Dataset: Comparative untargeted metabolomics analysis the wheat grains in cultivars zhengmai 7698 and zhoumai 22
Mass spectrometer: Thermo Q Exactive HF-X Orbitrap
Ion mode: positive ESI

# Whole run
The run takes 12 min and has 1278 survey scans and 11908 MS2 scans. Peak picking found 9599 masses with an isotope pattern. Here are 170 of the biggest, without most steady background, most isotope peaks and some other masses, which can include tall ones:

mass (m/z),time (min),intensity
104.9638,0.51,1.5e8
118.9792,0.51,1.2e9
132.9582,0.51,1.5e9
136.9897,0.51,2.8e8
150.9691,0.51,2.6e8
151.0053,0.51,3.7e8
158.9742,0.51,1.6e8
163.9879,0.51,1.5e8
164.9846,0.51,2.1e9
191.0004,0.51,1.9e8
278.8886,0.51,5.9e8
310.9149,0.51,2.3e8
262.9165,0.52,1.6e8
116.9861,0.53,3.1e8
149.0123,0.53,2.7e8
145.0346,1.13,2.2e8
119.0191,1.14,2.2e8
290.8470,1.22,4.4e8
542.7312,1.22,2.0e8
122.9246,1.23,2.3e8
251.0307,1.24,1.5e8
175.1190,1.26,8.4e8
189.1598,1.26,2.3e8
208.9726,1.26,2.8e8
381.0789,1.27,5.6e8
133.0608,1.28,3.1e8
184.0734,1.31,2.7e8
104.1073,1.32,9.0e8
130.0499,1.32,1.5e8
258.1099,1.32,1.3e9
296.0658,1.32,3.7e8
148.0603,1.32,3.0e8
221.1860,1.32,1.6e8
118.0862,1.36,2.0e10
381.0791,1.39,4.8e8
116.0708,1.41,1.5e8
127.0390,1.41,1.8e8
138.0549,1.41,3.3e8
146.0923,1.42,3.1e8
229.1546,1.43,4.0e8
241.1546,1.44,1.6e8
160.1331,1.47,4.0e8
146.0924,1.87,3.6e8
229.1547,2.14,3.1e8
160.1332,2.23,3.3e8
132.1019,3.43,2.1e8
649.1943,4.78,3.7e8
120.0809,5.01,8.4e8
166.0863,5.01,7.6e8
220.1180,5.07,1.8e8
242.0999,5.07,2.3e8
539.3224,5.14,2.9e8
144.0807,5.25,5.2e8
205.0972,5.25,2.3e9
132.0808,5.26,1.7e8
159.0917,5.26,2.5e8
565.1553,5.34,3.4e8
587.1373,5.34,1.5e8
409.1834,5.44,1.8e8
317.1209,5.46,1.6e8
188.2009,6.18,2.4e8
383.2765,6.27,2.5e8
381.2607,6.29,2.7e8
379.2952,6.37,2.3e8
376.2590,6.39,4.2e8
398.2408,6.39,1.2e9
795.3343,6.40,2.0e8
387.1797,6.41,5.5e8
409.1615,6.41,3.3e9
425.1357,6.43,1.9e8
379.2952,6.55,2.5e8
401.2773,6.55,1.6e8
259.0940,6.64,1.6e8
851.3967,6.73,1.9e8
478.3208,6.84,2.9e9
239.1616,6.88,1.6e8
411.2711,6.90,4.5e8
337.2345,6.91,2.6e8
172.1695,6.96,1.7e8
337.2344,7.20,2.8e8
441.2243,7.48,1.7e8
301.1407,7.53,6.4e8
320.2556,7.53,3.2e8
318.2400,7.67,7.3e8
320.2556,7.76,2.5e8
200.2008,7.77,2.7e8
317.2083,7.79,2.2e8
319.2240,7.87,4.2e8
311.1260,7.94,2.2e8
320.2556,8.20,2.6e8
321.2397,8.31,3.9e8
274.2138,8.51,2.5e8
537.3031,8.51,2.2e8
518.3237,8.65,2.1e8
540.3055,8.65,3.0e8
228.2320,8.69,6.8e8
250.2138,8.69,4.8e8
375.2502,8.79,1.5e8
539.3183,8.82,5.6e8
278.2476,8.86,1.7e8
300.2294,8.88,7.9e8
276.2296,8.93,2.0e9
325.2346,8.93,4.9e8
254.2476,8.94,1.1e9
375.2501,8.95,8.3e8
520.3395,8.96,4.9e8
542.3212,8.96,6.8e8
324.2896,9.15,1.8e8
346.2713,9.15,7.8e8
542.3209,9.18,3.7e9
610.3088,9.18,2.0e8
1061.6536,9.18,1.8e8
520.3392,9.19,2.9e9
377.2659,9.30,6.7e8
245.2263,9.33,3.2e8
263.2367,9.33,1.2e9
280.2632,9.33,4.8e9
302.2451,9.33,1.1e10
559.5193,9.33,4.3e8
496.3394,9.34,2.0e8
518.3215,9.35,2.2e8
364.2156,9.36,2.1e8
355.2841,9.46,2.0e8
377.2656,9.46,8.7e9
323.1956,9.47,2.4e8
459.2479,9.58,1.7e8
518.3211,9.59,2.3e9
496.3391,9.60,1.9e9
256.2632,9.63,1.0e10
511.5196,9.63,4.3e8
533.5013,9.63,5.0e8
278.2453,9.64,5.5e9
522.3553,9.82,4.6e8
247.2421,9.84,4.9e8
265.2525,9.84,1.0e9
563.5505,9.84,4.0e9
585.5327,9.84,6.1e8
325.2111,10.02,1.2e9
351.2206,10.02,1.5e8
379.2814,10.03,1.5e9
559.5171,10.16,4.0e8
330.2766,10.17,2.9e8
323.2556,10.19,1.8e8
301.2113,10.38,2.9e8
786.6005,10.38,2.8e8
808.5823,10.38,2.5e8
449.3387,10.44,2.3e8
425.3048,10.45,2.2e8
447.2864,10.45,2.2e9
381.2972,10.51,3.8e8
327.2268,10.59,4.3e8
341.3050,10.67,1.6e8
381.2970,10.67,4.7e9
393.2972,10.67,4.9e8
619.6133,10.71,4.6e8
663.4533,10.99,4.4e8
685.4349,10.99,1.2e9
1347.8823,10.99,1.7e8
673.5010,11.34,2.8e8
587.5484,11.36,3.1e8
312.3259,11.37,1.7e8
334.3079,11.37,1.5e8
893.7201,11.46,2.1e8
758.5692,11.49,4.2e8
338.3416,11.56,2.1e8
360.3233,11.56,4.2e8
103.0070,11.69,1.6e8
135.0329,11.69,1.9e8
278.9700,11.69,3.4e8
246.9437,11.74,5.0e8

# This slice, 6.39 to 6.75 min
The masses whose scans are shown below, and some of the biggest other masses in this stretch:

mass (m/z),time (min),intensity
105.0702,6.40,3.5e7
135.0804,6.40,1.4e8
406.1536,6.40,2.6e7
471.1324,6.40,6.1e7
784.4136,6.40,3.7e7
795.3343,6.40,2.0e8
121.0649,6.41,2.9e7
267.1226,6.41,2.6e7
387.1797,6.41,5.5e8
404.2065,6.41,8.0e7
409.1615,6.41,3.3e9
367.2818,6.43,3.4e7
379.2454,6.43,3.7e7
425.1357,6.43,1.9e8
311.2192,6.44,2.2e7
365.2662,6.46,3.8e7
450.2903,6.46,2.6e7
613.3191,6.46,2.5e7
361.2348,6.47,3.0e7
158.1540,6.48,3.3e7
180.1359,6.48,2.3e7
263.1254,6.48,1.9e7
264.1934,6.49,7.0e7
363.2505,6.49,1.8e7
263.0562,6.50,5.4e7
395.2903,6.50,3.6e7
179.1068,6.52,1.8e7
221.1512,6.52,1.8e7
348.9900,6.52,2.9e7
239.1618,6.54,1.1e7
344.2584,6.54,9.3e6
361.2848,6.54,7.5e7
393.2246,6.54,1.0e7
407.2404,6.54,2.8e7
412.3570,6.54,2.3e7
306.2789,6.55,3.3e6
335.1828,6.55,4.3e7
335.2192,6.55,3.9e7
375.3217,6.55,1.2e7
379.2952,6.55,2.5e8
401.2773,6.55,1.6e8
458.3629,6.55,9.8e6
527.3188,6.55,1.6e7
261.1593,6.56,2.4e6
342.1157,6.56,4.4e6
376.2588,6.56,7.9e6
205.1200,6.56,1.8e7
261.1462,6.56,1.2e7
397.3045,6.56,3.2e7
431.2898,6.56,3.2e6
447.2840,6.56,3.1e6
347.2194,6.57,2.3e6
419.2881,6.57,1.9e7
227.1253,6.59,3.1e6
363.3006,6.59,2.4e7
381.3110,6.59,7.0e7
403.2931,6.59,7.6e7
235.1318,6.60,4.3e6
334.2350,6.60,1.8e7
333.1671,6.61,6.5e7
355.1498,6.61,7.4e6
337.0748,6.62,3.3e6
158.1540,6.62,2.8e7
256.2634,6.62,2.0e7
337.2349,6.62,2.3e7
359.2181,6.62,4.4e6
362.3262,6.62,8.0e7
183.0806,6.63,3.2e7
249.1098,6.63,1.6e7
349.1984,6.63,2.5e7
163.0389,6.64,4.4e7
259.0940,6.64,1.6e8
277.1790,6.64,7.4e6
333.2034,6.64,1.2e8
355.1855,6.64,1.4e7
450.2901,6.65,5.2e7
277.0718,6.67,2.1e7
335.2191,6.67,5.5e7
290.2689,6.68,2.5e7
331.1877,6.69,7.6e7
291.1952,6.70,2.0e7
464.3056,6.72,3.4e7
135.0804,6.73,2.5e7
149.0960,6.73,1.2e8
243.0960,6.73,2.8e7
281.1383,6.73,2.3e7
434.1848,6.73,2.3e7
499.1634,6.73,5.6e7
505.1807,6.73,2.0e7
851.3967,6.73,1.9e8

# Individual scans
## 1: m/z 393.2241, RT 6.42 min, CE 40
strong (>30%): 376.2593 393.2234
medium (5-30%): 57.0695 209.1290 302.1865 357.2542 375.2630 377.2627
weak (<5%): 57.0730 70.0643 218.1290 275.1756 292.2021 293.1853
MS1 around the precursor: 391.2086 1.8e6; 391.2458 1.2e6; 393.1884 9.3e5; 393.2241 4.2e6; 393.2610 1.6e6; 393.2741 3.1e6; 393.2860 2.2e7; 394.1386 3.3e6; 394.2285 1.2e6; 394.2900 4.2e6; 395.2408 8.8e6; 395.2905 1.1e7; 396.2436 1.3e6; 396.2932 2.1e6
Best ion formula, uncertain: C20H34NaO6+. This scan alone may not settle the call. Some main peaks are unassigned, so the spectrum may be mixed. The spectrum may be mixed.

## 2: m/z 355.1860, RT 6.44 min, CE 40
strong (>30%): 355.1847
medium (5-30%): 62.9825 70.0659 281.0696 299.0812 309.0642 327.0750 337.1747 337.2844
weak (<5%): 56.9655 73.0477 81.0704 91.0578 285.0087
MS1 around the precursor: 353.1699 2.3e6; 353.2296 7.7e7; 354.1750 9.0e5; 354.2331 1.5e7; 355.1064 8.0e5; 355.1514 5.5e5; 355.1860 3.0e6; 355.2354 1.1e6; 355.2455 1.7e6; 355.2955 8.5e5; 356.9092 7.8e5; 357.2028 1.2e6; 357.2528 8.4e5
By mass alone: 81.0704 C6H9+, 70.0659 C4H8N+. Commonly read as 70.0659 (proline immonium), though other structures fit. The spectrum may be mixed.

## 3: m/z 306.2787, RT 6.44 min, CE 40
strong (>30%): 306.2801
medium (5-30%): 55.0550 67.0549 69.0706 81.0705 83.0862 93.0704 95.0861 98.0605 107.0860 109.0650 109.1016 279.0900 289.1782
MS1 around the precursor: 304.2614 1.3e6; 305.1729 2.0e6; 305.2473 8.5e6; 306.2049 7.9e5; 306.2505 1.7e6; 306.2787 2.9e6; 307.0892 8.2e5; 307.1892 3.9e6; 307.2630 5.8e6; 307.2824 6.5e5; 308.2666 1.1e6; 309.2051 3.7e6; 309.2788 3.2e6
Best ion formula, uncertain: C20H36NO+. Confidence 0.80.
Fragment ions:
55.0550 C4H7+
67.0549 C5H7+
69.0706 C5H9+
81.0705 C6H9+
83.0862 C6H11+
93.0704 C7H9+
95.0861 C7H11+
98.0605 C5H8NO+
107.0860 C8H11+
109.0650 C7H9O+
109.1016 C8H13+
306.2801 precursor

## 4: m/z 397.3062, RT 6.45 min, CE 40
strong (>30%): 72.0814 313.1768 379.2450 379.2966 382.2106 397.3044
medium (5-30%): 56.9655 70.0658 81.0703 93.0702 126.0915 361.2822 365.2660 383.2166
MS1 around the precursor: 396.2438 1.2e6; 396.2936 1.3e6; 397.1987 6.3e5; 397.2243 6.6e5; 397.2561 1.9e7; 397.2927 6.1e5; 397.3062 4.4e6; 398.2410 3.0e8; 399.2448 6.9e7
Best ion formula, uncertain: C22H41N2O4+. This ion alone may not settle the call. The spectrum may be mixed.

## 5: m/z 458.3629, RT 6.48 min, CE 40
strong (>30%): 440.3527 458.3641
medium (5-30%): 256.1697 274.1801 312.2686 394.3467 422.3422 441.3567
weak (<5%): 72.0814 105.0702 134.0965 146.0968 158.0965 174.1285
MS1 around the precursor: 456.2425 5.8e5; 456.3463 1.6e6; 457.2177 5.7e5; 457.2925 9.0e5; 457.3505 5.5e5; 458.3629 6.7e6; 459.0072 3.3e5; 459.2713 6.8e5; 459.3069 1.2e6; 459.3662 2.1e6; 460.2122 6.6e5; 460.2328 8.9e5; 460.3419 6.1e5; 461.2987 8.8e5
Composition C29H48NO3+; not identified further. Confidence 0.99.
Fragment ions:
134.0965 C9H12N+
158.0965 C11H12N+
256.1697 C17H22NO+
274.1801 C17H24NO2+
312.2686 C22H34N+
394.3467 C28H44N+
422.3422 C29H44NO+
440.3527 C29H46NO2+
458.3641 precursor

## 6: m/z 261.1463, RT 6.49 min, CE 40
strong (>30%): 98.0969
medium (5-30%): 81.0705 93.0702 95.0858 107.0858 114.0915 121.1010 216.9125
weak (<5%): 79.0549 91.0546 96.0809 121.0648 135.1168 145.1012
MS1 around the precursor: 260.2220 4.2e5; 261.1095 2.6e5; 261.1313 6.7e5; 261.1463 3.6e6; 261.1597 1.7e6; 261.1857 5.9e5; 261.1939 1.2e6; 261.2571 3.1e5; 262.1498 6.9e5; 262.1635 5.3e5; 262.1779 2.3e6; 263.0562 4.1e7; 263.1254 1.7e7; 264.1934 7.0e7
By mass alone: 121.1010 C9H13+, 114.0915 C6H12NO+, 107.0858 C8H11+, 98.0969 C6H12N+, 95.0858 C7H11+, 93.0702 C7H9+, 81.0705 C6H9+. The spectrum may be mixed.

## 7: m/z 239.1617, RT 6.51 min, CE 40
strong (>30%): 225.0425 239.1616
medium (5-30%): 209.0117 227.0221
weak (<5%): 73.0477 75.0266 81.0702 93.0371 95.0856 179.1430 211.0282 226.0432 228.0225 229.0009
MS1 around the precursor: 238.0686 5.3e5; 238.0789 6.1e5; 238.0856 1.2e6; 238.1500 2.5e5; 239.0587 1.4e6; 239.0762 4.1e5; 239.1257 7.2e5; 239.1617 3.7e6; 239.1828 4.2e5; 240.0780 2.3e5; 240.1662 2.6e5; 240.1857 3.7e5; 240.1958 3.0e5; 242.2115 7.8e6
Likely siloxane background ion. Confidence 0.95.

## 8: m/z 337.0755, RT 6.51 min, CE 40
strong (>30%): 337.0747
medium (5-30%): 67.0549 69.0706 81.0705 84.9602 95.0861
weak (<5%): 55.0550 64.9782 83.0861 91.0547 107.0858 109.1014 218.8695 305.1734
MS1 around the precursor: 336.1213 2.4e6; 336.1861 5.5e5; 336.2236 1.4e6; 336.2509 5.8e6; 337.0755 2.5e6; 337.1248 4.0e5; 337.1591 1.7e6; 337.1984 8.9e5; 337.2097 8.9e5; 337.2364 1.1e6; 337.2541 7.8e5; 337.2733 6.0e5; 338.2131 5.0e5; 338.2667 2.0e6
By mass alone: 109.1014 C8H13+, 107.0858 C8H11+, 95.0861 C7H11+, 91.0547 C7H7+, 83.0861 C6H11+, 81.0705 C6H9+, 69.0706 C5H9+, 67.0549 C5H7+, 55.0550 C4H7+. Commonly read as 91.0547 (benzyl or tropylium), though other structures fit. The spectrum may be mixed.

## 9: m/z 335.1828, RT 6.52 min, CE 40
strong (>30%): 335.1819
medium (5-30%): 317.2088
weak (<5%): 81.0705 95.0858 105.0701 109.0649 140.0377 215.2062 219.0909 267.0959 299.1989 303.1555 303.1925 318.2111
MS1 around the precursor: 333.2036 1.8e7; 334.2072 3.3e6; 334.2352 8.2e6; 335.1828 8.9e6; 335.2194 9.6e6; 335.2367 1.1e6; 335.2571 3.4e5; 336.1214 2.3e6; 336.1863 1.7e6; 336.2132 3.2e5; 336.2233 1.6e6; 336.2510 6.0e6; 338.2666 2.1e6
By mass alone: 95.0858 C7H11+, 81.0705 C6H9+. The spectrum may be mixed.

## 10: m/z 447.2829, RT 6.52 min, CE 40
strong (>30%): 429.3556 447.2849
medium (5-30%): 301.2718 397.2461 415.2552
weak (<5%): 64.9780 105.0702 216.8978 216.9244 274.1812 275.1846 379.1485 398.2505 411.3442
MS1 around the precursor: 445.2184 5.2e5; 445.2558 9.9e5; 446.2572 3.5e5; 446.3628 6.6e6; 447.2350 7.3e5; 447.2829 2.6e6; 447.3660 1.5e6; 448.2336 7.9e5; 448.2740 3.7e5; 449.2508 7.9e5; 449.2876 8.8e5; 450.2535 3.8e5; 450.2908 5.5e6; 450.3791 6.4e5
Best ion formula, uncertain: C23H40N2NaO5+. This ion alone may not settle the call.

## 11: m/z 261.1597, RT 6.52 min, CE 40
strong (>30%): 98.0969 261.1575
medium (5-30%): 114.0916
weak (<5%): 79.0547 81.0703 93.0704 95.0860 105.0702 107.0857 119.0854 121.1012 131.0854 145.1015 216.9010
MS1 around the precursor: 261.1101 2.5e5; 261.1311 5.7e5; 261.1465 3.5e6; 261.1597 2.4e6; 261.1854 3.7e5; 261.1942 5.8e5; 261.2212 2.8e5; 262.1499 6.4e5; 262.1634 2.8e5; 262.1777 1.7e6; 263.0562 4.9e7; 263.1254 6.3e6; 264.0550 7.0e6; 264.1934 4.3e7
Formula candidates: C15H21N2O2+ 0.74. If right, neutral C15H20N2O2, [M+H]+. If C15H21N2O2+: assigned ions: 145.1015 C11H13+, 121.1012 C9H13+, 119.0854 C9H11+, 114.0916 C6H12NO+, 107.0857 C8H11+, 105.0702 C8H9+, 98.0969 C6H12N+, 95.0860 C7H11+, 93.0704 C7H9+, 81.0703 C6H9+, 79.0547 C6H7+. The spectrum may be mixed.

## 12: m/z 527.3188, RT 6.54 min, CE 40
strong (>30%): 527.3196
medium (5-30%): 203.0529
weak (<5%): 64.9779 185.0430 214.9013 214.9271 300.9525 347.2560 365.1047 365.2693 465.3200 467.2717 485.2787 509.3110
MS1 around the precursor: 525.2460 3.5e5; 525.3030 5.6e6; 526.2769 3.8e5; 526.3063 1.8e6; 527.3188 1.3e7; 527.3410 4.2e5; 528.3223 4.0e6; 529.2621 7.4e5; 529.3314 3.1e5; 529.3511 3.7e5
C26H48NaO9+; most likely C26H48O9 as [M+Na]+. No structure assigned. Confidence 0.89.
Fragment ions:
185.0430 C6H10NaO5+
203.0529 C6H12NaO6+
347.2560 C20H36NaO3+
365.2693 C22H37O4+
509.3110 C26H46NaO8+
527.3196 precursor

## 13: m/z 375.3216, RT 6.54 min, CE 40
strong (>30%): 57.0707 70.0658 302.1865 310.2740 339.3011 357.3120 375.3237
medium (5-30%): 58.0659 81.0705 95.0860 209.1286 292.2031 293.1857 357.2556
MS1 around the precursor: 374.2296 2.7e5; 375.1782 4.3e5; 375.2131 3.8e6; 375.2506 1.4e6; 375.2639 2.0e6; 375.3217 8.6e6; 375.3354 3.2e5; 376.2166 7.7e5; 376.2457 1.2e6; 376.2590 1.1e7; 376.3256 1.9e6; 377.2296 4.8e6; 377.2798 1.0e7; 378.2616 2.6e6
Best ion formula, uncertain: C20H43N2O4+. Confidence 0.63.
Fragment ions:
57.0707 C4H9+
58.0659 C3H8N+
70.0658 C4H8N+
81.0705 C6H9+
95.0860 C7H11+
310.2740 C19H36NO2+
339.3011 C20H39N2O2+
357.3120 C20H41N2O3+
375.3237 precursor

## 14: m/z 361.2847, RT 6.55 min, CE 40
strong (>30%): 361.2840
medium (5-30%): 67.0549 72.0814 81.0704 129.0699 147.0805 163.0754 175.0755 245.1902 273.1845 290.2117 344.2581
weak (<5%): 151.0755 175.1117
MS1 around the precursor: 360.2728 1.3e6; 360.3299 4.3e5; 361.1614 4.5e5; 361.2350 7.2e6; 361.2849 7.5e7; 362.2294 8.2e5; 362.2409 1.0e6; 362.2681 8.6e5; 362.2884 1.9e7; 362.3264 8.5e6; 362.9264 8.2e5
Best ion formula, uncertain: C22H37N2O2+. Confidence 0.52.
Fragment ions:
67.0549 C5H7+
72.0814 C4H10N+
81.0704 C6H9+
129.0699 C10H9+
147.0805 C10H11O+
151.0755 C9H11O2+
163.0754 C10H11O2+
175.0755 C11H11O2+
175.1117 C12H15O+
245.1902 C17H25O+
290.2117 C18H28NO2+
361.2840 precursor

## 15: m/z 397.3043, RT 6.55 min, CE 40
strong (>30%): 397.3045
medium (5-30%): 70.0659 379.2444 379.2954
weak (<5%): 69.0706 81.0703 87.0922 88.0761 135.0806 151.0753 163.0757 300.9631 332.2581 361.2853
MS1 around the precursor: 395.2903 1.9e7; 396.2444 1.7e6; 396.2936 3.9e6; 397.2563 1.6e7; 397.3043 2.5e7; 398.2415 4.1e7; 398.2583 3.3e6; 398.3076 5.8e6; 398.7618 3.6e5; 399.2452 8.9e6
Neutral losses: H2O to 379.2954, 2 H2O to 361.2853. By mass alone: 135.0806 C9H11O+, 88.0761 C4H10NO+, 87.0922 C4H11N2+, 81.0703 C6H9+, 70.0659 C4H8N+, 69.0706 C5H9+. Commonly read as 70.0659 (proline immonium), though other structures fit.

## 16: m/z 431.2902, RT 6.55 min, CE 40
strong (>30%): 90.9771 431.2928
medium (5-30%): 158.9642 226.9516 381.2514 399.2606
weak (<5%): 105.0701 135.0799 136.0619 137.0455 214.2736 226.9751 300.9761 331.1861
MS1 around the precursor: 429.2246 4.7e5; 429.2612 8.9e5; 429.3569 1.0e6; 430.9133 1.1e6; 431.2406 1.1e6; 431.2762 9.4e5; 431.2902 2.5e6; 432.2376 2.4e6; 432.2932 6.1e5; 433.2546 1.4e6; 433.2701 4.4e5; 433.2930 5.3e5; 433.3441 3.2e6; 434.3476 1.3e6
By mass alone: 136.0619 C5H6N5+, 105.0701 C8H9+. The spectrum may be mixed.

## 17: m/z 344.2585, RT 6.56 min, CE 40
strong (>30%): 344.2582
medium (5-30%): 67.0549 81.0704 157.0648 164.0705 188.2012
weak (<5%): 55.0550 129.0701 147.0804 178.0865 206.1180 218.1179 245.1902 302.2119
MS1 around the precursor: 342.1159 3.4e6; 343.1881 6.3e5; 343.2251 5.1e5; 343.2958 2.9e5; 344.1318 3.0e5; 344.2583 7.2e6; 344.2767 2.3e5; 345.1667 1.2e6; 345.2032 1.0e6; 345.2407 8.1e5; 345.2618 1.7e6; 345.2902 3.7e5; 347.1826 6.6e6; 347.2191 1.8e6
Best ion formula, uncertain: C22H34NO2+. Confidence 0.81.
Fragment ions:
55.0550 C4H7+
67.0549 C5H7+
81.0704 C6H9+
129.0701 C10H9+
147.0804 C10H11O+
157.0648 C11H9O+
164.0705 C9H10NO2+
178.0865 C10H12NO2+
188.2012 C11H26NO+
206.1180 C12H16NO2+
218.1179 C13H16NO2+
245.1902 C17H25O+
302.2119 C19H28NO2+
344.2582 precursor

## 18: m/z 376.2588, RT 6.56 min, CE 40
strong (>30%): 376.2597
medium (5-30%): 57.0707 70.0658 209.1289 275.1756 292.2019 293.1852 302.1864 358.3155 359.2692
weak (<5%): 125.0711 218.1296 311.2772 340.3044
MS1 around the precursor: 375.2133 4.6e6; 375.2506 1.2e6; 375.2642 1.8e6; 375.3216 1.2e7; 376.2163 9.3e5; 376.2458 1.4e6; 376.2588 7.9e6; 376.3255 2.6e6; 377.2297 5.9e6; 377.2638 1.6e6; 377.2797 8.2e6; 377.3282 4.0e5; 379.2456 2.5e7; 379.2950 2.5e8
Best ion formula, uncertain: C21H34N3O3+. Confidence 0.58.
Structure candidates for C21H33N3O3 [M+H]+, most likely first:
CC(C)(C)C(=O)Nc1cc(NC(=O)C(C)(C)C)cc(NC(=O)C(C)(C)C)c1: 40%
other: 60%
Fragment ions:
57.0707 C4H9+
70.0658 C4H8N+
125.0711 C6H9N2O+
209.1289 C11H17N2O2+
218.1296 C12H16N3O+
275.1756 C16H23N2O2+
292.2019 C16H26N3O2+
302.1864 C17H24N3O2+
376.2597 precursor

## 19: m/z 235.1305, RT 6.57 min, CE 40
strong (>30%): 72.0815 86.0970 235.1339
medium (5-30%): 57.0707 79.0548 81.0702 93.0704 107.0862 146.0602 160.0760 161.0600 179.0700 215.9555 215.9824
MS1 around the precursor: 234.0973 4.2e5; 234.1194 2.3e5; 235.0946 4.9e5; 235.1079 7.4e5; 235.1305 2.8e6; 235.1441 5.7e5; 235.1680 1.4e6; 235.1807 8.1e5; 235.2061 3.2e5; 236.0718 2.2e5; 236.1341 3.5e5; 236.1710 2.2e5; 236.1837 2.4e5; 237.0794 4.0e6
By mass alone: 107.0862 C8H11+, 93.0704 C7H9+, 86.0970 C5H12N+, 81.0702 C6H9+, 79.0548 C6H7+, 72.0815 C4H10N+. Commonly read as 86.0970 (leucine or isoleucine immonium), though other structures fit. The spectrum may be mixed.

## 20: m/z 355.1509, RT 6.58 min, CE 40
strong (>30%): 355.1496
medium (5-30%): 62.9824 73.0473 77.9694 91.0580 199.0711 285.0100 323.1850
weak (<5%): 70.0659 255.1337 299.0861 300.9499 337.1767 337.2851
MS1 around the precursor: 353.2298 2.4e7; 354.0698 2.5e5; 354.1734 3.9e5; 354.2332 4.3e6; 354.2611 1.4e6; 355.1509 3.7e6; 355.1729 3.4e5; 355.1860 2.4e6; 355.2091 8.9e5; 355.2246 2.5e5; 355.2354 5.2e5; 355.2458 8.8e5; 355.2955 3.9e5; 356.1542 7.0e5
By mass alone: 70.0659 C4H8N+. Commonly read as 70.0659 (proline immonium), though other structures fit. The spectrum may be mixed.

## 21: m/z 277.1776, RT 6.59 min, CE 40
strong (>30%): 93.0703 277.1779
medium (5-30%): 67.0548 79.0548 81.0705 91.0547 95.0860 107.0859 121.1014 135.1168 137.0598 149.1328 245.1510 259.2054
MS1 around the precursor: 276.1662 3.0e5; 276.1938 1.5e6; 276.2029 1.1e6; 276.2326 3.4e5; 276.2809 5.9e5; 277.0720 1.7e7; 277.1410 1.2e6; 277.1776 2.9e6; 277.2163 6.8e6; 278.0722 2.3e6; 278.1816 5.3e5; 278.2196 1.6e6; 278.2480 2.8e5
Best ion formula, uncertain: C15H26NaO3+. This scan alone may not settle the call. Confidence 0.71. The spectrum may be mixed.
Fragment ions:
67.0548 C5H7+
79.0548 C6H7+
81.0705 C6H9+
91.0547 C7H7+
93.0703 C7H9+
95.0860 C7H11+
107.0859 C8H11+
121.1014 C9H13+
135.1168 C10H15+
137.0598 C8H9O2+
149.1328 C11H17+
245.1510 C14H22NaO2+
277.1779 precursor

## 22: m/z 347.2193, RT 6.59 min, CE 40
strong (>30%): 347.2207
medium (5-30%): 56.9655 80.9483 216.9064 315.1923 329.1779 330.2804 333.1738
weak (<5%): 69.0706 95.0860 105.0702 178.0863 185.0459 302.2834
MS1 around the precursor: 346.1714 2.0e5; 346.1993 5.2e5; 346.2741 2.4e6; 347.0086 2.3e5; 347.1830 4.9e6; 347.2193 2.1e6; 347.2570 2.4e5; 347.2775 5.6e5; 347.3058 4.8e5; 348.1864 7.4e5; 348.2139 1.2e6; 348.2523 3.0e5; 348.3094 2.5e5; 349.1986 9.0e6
Composition C19H32NaO4+; not identified further. This ion alone may not settle the call. The spectrum may be mixed.

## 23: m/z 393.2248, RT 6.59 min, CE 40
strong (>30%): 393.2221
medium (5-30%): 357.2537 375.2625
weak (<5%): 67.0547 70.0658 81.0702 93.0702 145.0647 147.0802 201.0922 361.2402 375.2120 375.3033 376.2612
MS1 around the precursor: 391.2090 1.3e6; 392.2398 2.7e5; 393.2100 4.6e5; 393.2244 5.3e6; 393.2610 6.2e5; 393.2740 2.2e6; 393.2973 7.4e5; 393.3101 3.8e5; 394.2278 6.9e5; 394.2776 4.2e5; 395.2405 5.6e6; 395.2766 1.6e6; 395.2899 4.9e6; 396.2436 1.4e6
By mass alone: 93.0702 C7H9+, 81.0702 C6H9+, 70.0658 C4H8N+, 67.0547 C5H7+. Commonly read as 70.0658 (proline immonium), though other structures fit.

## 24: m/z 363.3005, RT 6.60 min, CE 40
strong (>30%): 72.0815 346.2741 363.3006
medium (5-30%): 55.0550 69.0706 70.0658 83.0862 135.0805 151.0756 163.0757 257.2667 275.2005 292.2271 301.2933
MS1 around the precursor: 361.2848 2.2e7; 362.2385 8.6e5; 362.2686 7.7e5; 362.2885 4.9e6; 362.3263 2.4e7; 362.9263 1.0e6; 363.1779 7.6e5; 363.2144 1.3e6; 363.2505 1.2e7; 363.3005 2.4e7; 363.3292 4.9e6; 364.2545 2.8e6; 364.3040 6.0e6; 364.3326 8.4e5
Composition C22H39N2O2+; not identified further. Confidence 0.95.
Fragment ions:
55.0550 C4H7+
69.0706 C5H9+
70.0658 C4H8N+
72.0815 C4H10N+
83.0862 C6H11+
135.0805 C9H11O+
151.0756 C9H11O2+
163.0757 C10H11O2+
275.2005 C18H27O2+
292.2271 C18H30NO2+
346.2741 C22H36NO2+
363.3006 precursor

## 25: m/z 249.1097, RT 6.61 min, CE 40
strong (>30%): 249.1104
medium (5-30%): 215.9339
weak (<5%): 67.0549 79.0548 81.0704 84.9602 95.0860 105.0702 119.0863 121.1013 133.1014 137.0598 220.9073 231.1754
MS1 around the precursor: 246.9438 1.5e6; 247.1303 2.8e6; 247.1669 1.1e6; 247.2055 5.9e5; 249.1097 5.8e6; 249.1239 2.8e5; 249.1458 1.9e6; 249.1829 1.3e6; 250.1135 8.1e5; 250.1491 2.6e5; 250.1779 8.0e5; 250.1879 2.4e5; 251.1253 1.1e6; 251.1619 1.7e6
C12H18NaO4+; most likely C12H18O4 as [M+Na]+. No structure assigned. Confidence 0.95.
Fragment ions:
67.0549 C5H7+
79.0548 C6H7+
81.0704 C6H9+
95.0860 C7H11+
105.0702 C8H9+
119.0863 C9H11+
121.1013 C9H13+
133.1014 C10H13+
137.0598 C8H9O2+
249.1104 precursor

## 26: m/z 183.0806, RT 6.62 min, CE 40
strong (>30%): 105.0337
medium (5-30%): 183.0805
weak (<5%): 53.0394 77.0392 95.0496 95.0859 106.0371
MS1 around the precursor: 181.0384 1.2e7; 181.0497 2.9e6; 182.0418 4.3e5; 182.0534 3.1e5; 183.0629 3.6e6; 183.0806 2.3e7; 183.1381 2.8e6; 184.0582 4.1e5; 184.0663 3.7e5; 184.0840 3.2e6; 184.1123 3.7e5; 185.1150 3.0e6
Composition C13H11O+; not identified further. Confidence 1.00.
Fragment ions:
95.0496 C6H7O+
105.0337 C7H5O+
183.0805 precursor

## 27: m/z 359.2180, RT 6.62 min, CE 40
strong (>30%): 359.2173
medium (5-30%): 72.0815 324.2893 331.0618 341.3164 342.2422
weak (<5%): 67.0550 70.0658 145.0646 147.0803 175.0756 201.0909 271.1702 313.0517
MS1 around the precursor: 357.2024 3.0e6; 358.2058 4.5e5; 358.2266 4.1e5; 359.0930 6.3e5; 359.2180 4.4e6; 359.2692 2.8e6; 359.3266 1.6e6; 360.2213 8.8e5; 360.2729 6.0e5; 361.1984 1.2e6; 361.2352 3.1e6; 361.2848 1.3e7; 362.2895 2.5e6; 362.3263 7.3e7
By mass alone: 72.0815 C4H10N+, 70.0658 C4H8N+, 67.0550 C5H7+. Commonly read as 70.0658 (proline immonium), though other structures fit. The spectrum may be mixed.

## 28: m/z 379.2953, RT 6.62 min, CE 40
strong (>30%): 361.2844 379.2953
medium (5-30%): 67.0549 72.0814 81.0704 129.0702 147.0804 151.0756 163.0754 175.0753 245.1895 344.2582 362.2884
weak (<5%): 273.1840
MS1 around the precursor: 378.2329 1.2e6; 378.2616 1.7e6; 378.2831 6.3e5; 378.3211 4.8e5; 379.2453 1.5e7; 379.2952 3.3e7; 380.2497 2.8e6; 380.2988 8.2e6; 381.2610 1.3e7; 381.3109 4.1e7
Elutes with scan 4, and together they fit one molecule, C22H40N2O4, as [M+H]+ there and [M+H-H2O]+ here. The ion is then C22H39N2O3+.

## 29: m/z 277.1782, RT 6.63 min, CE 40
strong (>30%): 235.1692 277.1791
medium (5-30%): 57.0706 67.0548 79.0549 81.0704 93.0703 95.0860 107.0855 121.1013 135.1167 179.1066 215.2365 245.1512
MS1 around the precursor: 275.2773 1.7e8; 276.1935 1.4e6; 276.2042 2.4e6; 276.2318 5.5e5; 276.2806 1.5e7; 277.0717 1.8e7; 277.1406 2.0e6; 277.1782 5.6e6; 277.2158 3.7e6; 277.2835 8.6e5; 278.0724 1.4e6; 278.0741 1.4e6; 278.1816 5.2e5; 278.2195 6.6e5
Best ion formula, uncertain: C15H26NaO3+. This scan alone may not settle the call. Confidence 0.71. The spectrum may be mixed.
Fragment ions:
57.0706 C4H9+
67.0548 C5H7+
79.0549 C6H7+
81.0704 C6H9+
93.0703 C7H9+
95.0860 C7H11+
107.0855 C8H11+
121.1013 C9H13+
135.1167 C10H15+
179.1066 C11H15O2+
235.1692 C15H23O2+
245.1512 C14H22NaO2+
277.1791 precursor

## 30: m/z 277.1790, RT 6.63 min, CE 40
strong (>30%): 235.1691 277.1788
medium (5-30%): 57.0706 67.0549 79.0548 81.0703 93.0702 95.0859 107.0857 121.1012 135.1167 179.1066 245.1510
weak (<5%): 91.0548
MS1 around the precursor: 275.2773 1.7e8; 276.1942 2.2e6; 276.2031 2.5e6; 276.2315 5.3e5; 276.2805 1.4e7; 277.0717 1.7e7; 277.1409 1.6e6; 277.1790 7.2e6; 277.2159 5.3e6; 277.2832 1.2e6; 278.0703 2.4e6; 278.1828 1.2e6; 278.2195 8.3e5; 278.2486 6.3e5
Neutral losses: C2H2O to 235.1691. By mass alone: 135.1167 C10H15+, 121.1012 C9H13+, 107.0857 C8H11+, 95.0859 C7H11+, 93.0702 C7H9+, 91.0548 C7H7+, 81.0703 C6H9+, 79.0548 C6H7+, 67.0549 C5H7+, 57.0706 C4H9+. Formula candidates: C17H25O3+ 0.47. The spectrum may be mixed.

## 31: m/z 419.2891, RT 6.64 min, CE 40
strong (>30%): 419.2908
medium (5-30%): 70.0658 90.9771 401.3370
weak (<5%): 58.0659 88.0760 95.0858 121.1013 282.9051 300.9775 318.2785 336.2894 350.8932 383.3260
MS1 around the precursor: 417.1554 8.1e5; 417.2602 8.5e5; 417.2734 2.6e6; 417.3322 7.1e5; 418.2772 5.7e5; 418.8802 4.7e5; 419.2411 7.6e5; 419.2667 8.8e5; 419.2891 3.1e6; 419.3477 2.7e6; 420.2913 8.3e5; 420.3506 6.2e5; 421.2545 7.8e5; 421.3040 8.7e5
Comes out with scan 4, and together they fit one molecule, C22H40N2O4, as [M+H]+ there and [M+Na]+ here. That would make the ion C22H40N2NaO4+.

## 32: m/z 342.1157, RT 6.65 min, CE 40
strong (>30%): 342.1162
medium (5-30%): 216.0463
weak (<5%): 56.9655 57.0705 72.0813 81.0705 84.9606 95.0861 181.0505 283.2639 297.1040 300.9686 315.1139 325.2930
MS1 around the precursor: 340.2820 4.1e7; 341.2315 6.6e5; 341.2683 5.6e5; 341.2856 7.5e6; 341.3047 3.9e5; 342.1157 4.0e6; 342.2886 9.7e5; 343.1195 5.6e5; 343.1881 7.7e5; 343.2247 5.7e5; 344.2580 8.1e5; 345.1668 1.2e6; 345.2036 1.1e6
By mass alone: 95.0861 C7H11+, 81.0705 C6H9+, 72.0813 C4H10N+, 57.0705 C4H9+.

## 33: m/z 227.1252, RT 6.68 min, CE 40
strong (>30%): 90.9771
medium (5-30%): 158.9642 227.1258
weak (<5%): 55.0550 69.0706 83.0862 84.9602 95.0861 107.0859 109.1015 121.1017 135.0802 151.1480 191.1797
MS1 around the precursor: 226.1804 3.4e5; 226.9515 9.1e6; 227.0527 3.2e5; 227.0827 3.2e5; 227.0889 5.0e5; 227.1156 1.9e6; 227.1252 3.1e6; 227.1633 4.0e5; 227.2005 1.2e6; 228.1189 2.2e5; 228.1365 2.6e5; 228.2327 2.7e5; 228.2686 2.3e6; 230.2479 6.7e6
Best ion formula, uncertain: C10H20NaO4+. This spectrum alone may not be enough to confirm it. Some main peaks are unassigned, so the spectrum may be mixed. The spectrum may be mixed.

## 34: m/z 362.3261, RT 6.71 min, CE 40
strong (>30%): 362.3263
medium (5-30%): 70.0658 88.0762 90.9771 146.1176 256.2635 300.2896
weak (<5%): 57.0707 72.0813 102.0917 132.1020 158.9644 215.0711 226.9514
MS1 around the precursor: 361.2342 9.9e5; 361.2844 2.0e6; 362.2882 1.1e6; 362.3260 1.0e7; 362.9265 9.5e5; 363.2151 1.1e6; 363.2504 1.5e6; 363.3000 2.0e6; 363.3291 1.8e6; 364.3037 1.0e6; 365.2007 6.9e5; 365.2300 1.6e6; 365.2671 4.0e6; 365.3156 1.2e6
Composition C20H44NO4+; not identified further. Confidence 1.00.
Fragment ions:
57.0707 C4H9+
70.0658 C4H8N+
72.0813 C4H10N+
88.0762 C4H10NO+
102.0917 C5H12NO+
132.1020 C6H14NO2+
146.1176 C7H16NO2+
256.2635 C16H34NO+
300.2896 C18H38NO2+
362.3263 precursor

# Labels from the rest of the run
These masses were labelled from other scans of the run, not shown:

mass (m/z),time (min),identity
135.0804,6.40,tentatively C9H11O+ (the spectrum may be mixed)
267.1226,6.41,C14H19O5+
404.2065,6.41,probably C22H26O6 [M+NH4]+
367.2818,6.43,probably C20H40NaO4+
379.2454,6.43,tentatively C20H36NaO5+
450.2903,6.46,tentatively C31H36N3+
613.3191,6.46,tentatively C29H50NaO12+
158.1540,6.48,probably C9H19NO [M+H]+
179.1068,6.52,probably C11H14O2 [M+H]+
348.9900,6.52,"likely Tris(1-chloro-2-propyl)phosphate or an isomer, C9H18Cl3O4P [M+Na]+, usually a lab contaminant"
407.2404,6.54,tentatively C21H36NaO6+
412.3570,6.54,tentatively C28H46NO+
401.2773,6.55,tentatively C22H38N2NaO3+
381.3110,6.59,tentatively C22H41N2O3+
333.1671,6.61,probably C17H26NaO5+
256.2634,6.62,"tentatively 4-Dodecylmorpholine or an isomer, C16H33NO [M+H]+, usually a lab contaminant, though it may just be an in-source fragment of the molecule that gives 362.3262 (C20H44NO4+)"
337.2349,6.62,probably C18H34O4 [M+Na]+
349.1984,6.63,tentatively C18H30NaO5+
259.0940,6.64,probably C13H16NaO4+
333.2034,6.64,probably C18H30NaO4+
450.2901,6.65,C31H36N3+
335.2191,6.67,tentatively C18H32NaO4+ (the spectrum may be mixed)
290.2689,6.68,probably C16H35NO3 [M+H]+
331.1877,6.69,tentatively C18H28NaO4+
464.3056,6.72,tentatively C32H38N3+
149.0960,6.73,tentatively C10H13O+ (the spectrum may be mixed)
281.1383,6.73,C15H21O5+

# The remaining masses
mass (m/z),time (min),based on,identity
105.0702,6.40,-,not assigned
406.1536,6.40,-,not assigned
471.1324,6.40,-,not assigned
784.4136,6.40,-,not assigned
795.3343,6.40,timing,probably [2M+Na]+ of the molecule that gives 404.2065 (C22H26O6)
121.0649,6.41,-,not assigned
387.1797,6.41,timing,probably [M+H]+ of the molecule that gives 404.2065 (C22H26O6)
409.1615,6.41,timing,probably [M+Na]+ of the molecule that gives 404.2065 (C22H26O6)
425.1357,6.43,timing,probably [M+K]+ of the molecule that gives 404.2065 (C22H26O6)
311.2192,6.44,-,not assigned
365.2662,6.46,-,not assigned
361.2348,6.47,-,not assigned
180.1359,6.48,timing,probably [M+Na]+ of the molecule that gives 158.1540 (C9H19NO)
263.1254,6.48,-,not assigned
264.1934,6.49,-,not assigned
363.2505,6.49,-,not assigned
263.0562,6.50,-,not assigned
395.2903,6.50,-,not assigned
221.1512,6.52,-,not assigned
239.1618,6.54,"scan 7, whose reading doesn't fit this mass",not assigned
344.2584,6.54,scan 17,tentatively C22H34NO2+
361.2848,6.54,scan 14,tentatively C22H37N2O2+
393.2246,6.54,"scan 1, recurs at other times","tentatively C20H34NaO6+ (the spectrum may be mixed) (perhaps background, or a peak's tail)"
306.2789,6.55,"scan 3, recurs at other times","tentatively C20H36NO+ (perhaps background, or a peak's tail)"
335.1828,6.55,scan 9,not assigned
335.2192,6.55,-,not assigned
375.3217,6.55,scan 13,tentatively C20H43N2O4+
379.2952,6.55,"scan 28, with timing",probably [M+H-H2O]+ of the molecule that gives 397.3045 (tentatively C22H40N2O4)
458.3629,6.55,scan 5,C29H48NO3+
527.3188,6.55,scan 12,probably C26H48O9 [M+Na]+
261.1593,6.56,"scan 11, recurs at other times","not assigned (perhaps background, or a peak's tail)"
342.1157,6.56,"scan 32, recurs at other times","not assigned (perhaps background, or a peak's tail)"
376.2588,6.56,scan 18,tentatively C21H34N3O3+
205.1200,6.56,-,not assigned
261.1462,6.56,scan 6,not assigned
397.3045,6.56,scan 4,"tentatively C22H41N2O4+ (the spectrum may be mixed), which with 419.2881 and 379.2952 fits [M+H]+ of C22H40N2O4"
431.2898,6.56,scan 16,not assigned
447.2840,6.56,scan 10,tentatively C23H40N2NaO5+
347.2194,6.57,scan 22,probably C19H32NaO4+ (the spectrum may be mixed)
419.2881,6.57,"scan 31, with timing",probably [M+Na]+ of the molecule that gives 397.3045 (tentatively C22H40N2O4)
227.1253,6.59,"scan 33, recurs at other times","tentatively C10H20NaO4+ (the spectrum may be mixed) (perhaps background, or a peak's tail)"
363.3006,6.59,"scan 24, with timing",probably [M+H-H2O]+ of the molecule that gives 381.3110 (tentatively C22H40N2O3)
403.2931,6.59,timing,probably [M+Na]+ of the molecule that gives 381.3110 (tentatively C22H40N2O3)
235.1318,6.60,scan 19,not assigned
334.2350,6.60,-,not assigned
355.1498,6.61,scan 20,not assigned
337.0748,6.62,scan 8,not assigned
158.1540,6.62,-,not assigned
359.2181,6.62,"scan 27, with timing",probably [M+2Na-H]+ of the molecule that gives 337.2349 (C18H34O4)
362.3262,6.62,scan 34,C20H44NO4+
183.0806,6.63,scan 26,C13H11O+
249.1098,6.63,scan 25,probably C12H18O4 [M+Na]+
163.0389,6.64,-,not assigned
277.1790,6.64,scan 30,not assigned
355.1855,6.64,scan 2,not assigned
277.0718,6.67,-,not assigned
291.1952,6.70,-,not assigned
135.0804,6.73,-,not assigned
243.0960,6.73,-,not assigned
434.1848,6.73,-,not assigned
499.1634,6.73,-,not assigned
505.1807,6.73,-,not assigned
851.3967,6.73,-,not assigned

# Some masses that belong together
- At 6.41 min, 5 masses probably come from one molecule, C22H26O6: 404.2065 [M+NH4]+, 387.1797 [M+H]+, 409.1615 [M+Na]+, 425.1357 [M+K]+ and 795.3343 [2M+Na]+.
- At 6.48 min, 2 masses probably come from one molecule, C9H19NO: 158.1540 [M+H]+ and 180.1359 [M+Na]+.
- At 6.56 min, 3 masses probably come from one molecule, C22H40N2O4: 397.3045 [M+H]+, 419.2881 [M+Na]+ and 379.2952 [M+H-H2O]+.
- At 6.59 min, 3 masses probably come from one molecule, C22H40N2O3: 381.3110 [M+H]+, 403.2931 [M+Na]+ and 363.3006 [M+H-H2O]+.
- At 6.62 min, 2 masses probably come from one molecule, C18H34O4: 337.2349 [M+Na]+ and 359.2181 [M+2Na-H]+.